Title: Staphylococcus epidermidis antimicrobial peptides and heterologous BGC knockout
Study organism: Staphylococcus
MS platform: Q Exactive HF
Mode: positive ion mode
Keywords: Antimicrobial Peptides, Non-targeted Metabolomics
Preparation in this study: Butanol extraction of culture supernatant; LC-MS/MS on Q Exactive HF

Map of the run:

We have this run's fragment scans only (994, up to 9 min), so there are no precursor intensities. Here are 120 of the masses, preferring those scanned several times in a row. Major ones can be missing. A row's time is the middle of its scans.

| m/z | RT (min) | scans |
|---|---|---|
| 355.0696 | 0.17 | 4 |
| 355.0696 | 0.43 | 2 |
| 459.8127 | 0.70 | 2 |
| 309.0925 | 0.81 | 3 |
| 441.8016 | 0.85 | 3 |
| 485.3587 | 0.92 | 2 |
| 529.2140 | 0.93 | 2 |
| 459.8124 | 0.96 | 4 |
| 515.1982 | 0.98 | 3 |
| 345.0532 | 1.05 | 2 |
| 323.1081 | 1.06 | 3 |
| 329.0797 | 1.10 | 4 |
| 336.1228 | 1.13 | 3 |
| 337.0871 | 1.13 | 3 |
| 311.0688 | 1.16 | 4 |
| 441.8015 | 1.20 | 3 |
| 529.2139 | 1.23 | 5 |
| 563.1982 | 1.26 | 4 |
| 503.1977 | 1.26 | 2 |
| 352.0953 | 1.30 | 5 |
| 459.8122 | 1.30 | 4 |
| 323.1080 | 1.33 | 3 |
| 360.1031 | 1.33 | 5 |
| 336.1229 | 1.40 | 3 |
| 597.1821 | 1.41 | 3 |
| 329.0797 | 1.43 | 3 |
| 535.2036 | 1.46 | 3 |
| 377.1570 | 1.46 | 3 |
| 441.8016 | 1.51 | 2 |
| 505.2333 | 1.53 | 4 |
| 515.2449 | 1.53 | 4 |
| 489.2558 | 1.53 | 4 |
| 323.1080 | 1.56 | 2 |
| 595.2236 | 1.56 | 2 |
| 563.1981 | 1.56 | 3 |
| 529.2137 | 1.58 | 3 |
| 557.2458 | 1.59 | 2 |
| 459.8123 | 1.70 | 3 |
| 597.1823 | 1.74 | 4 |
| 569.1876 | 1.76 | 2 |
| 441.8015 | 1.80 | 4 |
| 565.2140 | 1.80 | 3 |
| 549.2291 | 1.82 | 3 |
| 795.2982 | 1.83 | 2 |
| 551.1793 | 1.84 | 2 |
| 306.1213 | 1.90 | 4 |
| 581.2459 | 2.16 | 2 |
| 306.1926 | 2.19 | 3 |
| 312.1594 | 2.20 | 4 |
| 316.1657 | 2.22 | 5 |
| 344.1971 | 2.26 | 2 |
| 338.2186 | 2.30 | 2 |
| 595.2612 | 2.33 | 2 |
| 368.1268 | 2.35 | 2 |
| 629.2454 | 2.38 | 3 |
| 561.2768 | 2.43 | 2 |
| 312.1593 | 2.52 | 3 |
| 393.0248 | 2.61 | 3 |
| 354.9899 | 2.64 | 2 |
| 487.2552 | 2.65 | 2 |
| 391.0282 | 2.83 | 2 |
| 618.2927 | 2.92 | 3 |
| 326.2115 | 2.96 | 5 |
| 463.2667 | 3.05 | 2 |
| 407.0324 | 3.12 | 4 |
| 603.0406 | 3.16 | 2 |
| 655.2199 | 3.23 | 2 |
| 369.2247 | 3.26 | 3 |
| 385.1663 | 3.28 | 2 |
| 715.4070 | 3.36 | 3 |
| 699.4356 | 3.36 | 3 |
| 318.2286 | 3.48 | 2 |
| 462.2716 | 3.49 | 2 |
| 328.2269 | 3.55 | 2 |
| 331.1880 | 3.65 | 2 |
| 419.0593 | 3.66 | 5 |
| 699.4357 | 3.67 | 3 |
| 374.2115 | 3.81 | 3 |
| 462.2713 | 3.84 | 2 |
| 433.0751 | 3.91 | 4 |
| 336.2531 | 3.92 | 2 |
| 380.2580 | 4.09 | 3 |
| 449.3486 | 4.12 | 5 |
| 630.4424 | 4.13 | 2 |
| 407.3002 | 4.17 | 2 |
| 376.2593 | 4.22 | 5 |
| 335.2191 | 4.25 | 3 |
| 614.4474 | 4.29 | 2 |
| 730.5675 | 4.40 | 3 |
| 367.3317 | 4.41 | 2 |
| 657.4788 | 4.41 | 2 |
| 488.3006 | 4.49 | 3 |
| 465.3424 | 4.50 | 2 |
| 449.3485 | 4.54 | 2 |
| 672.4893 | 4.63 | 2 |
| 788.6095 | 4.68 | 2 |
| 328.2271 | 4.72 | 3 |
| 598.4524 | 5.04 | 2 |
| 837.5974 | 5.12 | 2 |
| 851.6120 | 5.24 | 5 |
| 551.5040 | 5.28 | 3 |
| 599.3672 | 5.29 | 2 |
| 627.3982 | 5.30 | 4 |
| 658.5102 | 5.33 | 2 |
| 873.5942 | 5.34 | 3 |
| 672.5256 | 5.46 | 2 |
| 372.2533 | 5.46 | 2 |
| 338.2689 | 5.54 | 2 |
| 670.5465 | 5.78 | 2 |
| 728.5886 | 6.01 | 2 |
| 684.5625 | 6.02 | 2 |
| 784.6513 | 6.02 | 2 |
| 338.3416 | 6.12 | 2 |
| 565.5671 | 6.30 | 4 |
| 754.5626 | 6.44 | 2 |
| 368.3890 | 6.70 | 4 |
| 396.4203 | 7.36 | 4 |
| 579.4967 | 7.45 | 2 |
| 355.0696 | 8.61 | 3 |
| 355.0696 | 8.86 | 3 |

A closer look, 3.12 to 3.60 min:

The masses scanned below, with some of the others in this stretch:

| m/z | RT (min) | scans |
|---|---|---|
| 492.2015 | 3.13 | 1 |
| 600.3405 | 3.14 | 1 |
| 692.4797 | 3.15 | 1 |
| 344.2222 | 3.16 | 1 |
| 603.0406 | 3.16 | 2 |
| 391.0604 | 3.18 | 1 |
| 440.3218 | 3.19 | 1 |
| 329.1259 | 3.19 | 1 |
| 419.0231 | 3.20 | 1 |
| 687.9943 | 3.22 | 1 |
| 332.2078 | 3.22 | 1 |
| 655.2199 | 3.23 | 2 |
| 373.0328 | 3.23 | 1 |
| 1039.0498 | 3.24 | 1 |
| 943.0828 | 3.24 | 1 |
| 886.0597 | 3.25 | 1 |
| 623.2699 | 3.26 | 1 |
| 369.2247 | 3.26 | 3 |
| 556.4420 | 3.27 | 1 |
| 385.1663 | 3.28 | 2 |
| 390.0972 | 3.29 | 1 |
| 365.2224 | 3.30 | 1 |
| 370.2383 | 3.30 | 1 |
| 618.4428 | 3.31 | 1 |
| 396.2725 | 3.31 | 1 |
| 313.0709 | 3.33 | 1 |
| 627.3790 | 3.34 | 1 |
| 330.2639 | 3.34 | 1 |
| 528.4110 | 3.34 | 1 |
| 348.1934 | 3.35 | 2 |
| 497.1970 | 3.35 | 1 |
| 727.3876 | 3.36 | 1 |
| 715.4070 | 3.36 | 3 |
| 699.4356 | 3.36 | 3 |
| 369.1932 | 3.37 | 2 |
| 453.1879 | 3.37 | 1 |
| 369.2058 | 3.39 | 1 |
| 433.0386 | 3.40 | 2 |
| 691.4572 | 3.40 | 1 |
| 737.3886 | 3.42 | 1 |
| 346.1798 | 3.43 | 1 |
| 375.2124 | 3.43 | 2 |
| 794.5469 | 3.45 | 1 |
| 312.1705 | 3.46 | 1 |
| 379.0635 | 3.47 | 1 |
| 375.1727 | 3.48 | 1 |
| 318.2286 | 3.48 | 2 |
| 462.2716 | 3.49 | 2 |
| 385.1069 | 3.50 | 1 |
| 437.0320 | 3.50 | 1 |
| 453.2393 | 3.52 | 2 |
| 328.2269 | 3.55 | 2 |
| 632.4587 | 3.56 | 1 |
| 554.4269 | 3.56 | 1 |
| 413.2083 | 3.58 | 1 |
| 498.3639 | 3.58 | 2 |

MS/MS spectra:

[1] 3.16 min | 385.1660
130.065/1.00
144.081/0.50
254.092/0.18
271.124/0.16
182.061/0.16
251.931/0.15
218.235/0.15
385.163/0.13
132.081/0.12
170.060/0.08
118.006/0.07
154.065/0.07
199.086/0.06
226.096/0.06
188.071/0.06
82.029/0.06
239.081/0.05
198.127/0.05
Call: Ion C23H21N4O2+, likely [M+H]+ of C23H20N4O2; structure open. Confidence 0.95.
Possible structures for C23H20N4O2 [M+H]+ (probability): O=C1NC(Cc2c[nH]c3ccccc23)C(=O)N2Cc3[nH]c4ccccc4c3CC12 (0.43); O=C1NC(Cc2cc3ccccc3[nH]2)C(=O)N2Cc3[nH]c4ccccc4c3CC12 (0.10); something else (0.47)
Assigned peaks: 82.029 C4H4NO+; 130.065 C9H8N+; 132.081 C9H10N+; 144.081 C10H10N+; 154.065 C11H8N+; 170.060 C11H8NO+; 182.061 C12H8NO+; 188.071 C11H10NO2+; 271.124 C19H15N2+; 385.163 C23H21N4O2+ (precursor)

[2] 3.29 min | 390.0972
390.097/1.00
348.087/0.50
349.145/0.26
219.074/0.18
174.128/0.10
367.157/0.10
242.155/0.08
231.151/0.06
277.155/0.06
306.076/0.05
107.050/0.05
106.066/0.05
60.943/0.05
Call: Neutral losses: C2H2O to 348.087. Small ions: 107.050 C7H7O+, 106.066 C7H8N+.

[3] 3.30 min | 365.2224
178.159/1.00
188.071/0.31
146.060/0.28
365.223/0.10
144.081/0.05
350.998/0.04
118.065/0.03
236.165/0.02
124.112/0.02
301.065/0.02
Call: Composition C23H29N2O2+; not identified further. Confidence 0.97.
Assigned peaks: 144.081 C10H10N+; 146.060 C9H8NO+; 178.159 C12H20N+; 188.071 C11H10NO2+; 365.223 C23H29N2O2+ (precursor)

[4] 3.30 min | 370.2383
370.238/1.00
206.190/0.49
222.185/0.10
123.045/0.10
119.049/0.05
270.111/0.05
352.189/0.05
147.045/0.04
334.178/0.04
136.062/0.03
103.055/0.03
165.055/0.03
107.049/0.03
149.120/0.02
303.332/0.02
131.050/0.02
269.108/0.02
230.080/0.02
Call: Composition C23H32NO3+; not identified further. Confidence 0.99.
Assigned peaks: 103.055 C8H7+; 107.049 C7H7O+; 119.049 C8H7O+; 123.045 C7H7O2+; 131.050 C9H7O+; 147.045 C9H7O2+; 165.055 C9H9O3+; 206.190 C14H24N+; 222.185 C14H24NO+; 370.238 C23H32NO3+ (precursor)

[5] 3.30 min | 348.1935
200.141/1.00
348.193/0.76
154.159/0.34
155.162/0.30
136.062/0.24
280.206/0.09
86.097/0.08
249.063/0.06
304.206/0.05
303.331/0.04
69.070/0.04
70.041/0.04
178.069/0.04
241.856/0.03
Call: Tentative composition C21H27NNaO2+. Confidence 0.54.
Possible structures for C21H27NO2 [M+Na]+ (probability): 2-[2-(4-tert-butylphenyl)ethylamino]-3-phenylpropanoic acid, CC(C)(C)c1ccc(CCNC(Cc2ccccc2)C(=O)O)cc1 (0.15); CC(C)c1ccc(CCCNC(Cc2ccccc2)C(=O)O)cc1 (in silico) (0.05); something else (0.80)
Assigned peaks: 86.097 C5H12N+; 154.159 C10H20N+; 200.141 C12H19NNa+; 280.206 C20H26N+; 348.193 C21H27NNaO2+ (precursor)

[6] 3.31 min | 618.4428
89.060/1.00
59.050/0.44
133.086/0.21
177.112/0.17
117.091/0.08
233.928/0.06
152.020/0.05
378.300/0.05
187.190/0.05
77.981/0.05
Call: Ion C29H64NO12+, likely [M+NH4]+ of C29H60O12; structure open. Confidence 0.71. Class: Organooxygen compounds. A better scan would help confirm this.
Assigned peaks: 59.050 C3H7O+; 89.060 C4H9O2+; 117.091 C6H13O2+; 133.086 C6H13O3+; 152.020 C3H6NO6+; 177.112 C8H17O4+

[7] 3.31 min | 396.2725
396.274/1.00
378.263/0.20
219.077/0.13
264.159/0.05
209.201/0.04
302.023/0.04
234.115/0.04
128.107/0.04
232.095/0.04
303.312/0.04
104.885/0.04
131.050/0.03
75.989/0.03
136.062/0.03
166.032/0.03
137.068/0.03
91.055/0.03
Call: Tentative composition C20H39NNaO5+. A better scan would help confirm this.

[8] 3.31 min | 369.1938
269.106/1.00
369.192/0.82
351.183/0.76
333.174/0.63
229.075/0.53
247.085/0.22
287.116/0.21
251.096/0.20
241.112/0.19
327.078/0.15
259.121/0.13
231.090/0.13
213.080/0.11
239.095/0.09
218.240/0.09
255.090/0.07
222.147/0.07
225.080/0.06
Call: Tentative formulas, best first: C16H33O7S+ 0.33; C19H30ClN2O3+ 0.12. Neutral losses: H2O to 351.183, 2 H2O to 333.174.

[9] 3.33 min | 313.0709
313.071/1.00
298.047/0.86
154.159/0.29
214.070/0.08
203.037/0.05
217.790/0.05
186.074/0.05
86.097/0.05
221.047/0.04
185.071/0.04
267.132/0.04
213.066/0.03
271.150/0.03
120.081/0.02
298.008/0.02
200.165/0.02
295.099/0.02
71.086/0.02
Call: Ion C17H13O6+, likely [M+H]+ of C17H12O6; structure open. Confidence 0.96.
Assigned peaks: 298.047 C16H10O6+•; 313.071 C17H13O6+ (precursor)

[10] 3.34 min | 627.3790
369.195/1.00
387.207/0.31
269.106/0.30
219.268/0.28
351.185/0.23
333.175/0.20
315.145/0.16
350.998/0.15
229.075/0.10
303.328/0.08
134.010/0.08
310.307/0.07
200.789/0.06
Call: Tentative formulas, best first: C31H55N4O7S+ 0.09.

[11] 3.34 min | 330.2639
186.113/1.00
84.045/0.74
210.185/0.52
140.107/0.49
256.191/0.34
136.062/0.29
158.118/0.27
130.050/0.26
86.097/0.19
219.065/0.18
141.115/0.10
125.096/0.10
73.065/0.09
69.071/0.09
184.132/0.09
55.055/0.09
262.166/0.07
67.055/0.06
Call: Ion C18H36NO4+, likely [M+H]+ of C18H35NO4; structure open. Confidence 0.74.
Assigned peaks: 55.055 C4H7+; 67.055 C5H7+; 69.071 C5H9+; 73.065 C4H9O+; 84.045 C4H6NO+; 86.097 C5H12N+; 125.096 C8H13O+; 130.050 C5H8NO3+; 140.107 C8H14NO+; 158.118 C8H16NO2+; 186.113 C9H16NO3+; 210.185 C13H24NO+; 256.191 C14H26NO3+

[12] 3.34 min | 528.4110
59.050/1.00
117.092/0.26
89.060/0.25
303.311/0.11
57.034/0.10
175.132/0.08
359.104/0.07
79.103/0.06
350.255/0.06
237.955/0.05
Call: Ion C26H58NO9+, likely [M+NH4]+ of C26H54O9; structure open. Confidence 0.91.
Possible structures for C26H54O9 [M+NH4]+ (probability): CCOC(C)COC(C)COC(C)COC(C)COC(C)COC(C)COC(C)COC(C)CO (0.35); CCOCC(C)OCC(C)OCC(C)OCC(C)OCC(C)OCC(C)OCC(C)OCC(C)O (0.19); something else (0.46)
Assigned peaks: 57.034 C3H5O+; 59.050 C3H7O+; 89.060 C4H9O2+; 117.092 C6H13O2+; 175.132 C9H19O3+

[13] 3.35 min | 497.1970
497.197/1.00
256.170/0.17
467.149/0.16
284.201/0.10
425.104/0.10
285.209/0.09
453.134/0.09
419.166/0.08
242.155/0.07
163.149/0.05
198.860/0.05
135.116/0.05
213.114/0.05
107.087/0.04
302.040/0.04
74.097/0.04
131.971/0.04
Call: Small ions: 163.149 C12H19+, 74.097 C4H12N+.

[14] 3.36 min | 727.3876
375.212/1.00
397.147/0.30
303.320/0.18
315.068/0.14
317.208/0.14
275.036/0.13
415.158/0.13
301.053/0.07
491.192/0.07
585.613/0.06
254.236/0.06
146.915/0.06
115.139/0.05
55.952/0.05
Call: Unknown.

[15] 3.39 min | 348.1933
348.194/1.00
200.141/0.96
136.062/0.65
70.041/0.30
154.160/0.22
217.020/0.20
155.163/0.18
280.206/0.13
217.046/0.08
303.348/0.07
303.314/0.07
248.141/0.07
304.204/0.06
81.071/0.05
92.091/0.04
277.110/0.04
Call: Tentative composition C21H27NNaO2+. Confidence 0.54.
Possible structures for C21H27NO2 [M+Na]+ (probability): 2-[2-(4-tert-butylphenyl)ethylamino]-3-phenylpropanoic acid, CC(C)(C)c1ccc(CCNC(Cc2ccccc2)C(=O)O)cc1 (0.15); CC(C)c1ccc(CCCNC(Cc2ccccc2)C(=O)O)cc1 (in silico) (0.05); something else (0.80)
Assigned peaks: 81.071 C6H9+; 154.160 C10H20N+; 200.141 C12H19NNa+; 248.141 C16H19NNa+; 280.206 C20H26N+; 304.204 C20H27NNa+; 348.194 C21H27NNaO2+ (precursor)

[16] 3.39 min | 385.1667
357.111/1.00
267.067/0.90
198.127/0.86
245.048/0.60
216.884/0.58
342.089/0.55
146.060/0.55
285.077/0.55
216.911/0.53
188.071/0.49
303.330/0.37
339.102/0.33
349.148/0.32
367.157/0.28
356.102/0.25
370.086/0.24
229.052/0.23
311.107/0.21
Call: Neutral losses: H2O to 367.157. Small ions: 146.060 C9H8NO+.

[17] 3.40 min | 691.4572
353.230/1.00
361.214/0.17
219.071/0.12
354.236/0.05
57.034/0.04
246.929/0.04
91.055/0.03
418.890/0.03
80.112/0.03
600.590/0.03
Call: Tentative formulas, best first: C35H69N2O7P2+ 0.09.

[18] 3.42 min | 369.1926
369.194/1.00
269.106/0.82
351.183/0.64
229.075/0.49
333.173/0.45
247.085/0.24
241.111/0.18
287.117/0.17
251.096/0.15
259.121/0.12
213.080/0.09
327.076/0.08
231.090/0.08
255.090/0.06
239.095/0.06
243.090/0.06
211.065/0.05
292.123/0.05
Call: Neutral losses: H2O to 351.183, 2 H2O to 333.173.

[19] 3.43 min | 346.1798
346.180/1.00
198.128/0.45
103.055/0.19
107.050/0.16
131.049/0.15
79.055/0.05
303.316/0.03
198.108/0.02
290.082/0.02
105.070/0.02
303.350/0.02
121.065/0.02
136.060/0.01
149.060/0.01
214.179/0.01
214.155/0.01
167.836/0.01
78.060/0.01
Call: Composition C23H24NO2+; not identified further. Confidence 0.99.
Assigned peaks: 79.055 C6H7+; 103.055 C8H7+; 105.070 C8H9+; 107.050 C7H7O+; 131.049 C9H7O+; 198.128 C14H16N+; 346.180 C23H24NO2+ (precursor)

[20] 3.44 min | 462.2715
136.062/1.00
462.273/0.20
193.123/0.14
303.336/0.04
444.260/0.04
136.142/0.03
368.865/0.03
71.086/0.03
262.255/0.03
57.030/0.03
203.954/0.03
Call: Tentative formulas, best first: C23H36N5O5+ 0.19. Small ions: 136.062 C5H6N5+. Possible markers: 136.062 (protonated adenine).

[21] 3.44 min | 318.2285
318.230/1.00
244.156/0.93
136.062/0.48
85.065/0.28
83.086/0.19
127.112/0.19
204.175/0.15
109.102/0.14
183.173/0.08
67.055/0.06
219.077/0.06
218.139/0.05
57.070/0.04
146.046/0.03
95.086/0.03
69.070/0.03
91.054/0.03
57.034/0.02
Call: Tentative formulas, best first: C17H28N5O+ 0.43. Small ions: 136.062 C5H6N5+, 127.112 C8H15O+, 109.102 C8H13+, 85.065 C5H9O+, 83.086 C6H11+, 67.055 C5H7+. Possible markers: 136.062 (protonated adenine).

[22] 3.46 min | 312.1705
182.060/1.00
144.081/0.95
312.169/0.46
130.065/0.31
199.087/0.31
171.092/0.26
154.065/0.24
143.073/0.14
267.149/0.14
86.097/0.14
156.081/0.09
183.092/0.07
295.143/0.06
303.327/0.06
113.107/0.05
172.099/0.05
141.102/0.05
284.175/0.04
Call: Composition C18H22N3O2+; not identified further. Confidence 1.00.
Assigned peaks: 86.097 C5H12N+; 113.107 C6H13N2+; 130.065 C9H8N+; 141.102 C7H13N2O+; 143.073 C10H9N+•; 144.081 C10H10N+; 154.065 C11H8N+; 156.081 C11H10N+; 171.092 C11H11N2+; 182.060 C12H8NO+; 183.092 C12H11N2+; 199.087 C12H11N2O+; 267.149 C17H19N2O+; 312.169 C18H22N3O2+ (precursor)

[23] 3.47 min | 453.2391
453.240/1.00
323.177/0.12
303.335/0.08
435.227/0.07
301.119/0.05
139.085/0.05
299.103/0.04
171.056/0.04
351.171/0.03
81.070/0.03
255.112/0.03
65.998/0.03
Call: Tentative composition C21H38N2NaO5S+. A better scan would help confirm this. Confidence 0.75.
Assigned peaks: 65.998 C3NO+; 81.070 C6H9+; 139.085 C5H12N2NaO+; 323.177 C15H28N2NaO2S+; 351.171 C16H28N2NaO3S+; 453.240 C21H38N2NaO5S+ (precursor)

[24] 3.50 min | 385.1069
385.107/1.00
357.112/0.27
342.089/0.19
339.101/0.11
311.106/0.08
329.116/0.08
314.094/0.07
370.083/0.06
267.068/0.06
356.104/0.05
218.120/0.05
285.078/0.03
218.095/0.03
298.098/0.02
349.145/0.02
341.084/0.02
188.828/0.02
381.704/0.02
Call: Ion C24H17O5+, likely [M+H]+ of C24H16O5; structure open.

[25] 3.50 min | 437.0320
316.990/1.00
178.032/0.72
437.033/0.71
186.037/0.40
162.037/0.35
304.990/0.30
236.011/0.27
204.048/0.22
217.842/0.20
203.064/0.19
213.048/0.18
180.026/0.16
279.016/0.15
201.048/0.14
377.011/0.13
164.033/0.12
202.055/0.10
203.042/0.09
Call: Neutral losses: C2H4O2 to 377.011, C5H8O4 to 304.990.

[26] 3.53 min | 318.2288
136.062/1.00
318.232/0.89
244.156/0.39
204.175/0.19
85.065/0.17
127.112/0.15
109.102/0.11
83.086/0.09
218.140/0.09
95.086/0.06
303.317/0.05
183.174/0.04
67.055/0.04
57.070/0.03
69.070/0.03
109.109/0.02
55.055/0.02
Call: Tentative formulas, best first: C17H28N5O+ 0.38. Small ions: 136.062 C5H6N5+, 127.112 C8H15O+, 109.102 C8H13+, 95.086 C7H11+, 85.065 C5H9O+, 83.086 C6H11+. Possible markers: 136.062 (protonated adenine).

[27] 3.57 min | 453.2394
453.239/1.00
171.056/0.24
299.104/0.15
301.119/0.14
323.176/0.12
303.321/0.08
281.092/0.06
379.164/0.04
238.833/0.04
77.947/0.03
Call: Tentative composition C21H38N2NaO5S+. A better scan would help confirm this.

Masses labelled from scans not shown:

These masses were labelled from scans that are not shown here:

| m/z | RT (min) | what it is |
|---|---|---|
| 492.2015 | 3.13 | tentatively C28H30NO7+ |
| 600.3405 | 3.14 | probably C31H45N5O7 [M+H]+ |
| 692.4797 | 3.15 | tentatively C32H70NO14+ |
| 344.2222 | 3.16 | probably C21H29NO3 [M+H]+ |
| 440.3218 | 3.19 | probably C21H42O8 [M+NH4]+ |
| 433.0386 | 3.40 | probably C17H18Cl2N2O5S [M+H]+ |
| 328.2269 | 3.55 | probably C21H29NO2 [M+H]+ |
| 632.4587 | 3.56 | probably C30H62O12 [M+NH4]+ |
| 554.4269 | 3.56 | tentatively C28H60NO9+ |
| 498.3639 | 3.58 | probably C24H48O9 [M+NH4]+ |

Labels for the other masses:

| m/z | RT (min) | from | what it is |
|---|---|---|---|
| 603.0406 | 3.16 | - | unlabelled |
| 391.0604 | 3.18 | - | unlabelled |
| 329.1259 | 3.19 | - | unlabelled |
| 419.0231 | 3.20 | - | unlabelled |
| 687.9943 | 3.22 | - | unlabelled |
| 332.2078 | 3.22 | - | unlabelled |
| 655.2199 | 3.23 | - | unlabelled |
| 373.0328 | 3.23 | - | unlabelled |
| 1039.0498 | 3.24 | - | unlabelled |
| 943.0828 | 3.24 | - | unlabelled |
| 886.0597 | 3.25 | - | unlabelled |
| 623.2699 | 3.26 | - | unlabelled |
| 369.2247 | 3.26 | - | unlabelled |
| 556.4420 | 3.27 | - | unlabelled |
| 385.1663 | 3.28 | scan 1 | probably C23H20N4O2 [M+H]+ |
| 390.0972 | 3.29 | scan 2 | unlabelled |
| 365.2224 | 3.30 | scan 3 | C23H29N2O2+ |
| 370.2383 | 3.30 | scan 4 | C23H32NO3+ |
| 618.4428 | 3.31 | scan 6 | probably C29H60O12 [M+NH4]+ |
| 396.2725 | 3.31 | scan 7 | tentatively C20H39NNaO5+ |
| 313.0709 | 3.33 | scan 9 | probably C17H12O6 [M+H]+ |
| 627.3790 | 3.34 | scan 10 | unlabelled |
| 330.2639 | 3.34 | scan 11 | probably C18H35NO4 [M+H]+ |
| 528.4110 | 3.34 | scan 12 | probably C26H54O9 [M+NH4]+ |
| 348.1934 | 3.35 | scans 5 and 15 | tentatively C21H27NNaO2+ |
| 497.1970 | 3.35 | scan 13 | unlabelled |
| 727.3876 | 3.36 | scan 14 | unlabelled |
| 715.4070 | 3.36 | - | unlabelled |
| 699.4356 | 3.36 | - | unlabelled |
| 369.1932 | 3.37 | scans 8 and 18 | unlabelled |
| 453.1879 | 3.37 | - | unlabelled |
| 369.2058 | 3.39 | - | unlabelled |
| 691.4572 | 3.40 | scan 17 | unlabelled |
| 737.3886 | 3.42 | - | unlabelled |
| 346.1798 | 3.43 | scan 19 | C23H24NO2+ |
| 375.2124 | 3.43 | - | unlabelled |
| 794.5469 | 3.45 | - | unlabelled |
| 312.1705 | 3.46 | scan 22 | C18H22N3O2+ |
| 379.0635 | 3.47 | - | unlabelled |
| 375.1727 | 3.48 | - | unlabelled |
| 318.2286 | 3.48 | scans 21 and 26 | unlabelled |
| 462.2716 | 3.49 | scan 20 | unlabelled |
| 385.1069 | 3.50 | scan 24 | probably C24H16O5 [M+H]+ |
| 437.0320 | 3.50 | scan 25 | unlabelled |
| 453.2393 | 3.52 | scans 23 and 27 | tentatively C21H38N2NaO5S+ |
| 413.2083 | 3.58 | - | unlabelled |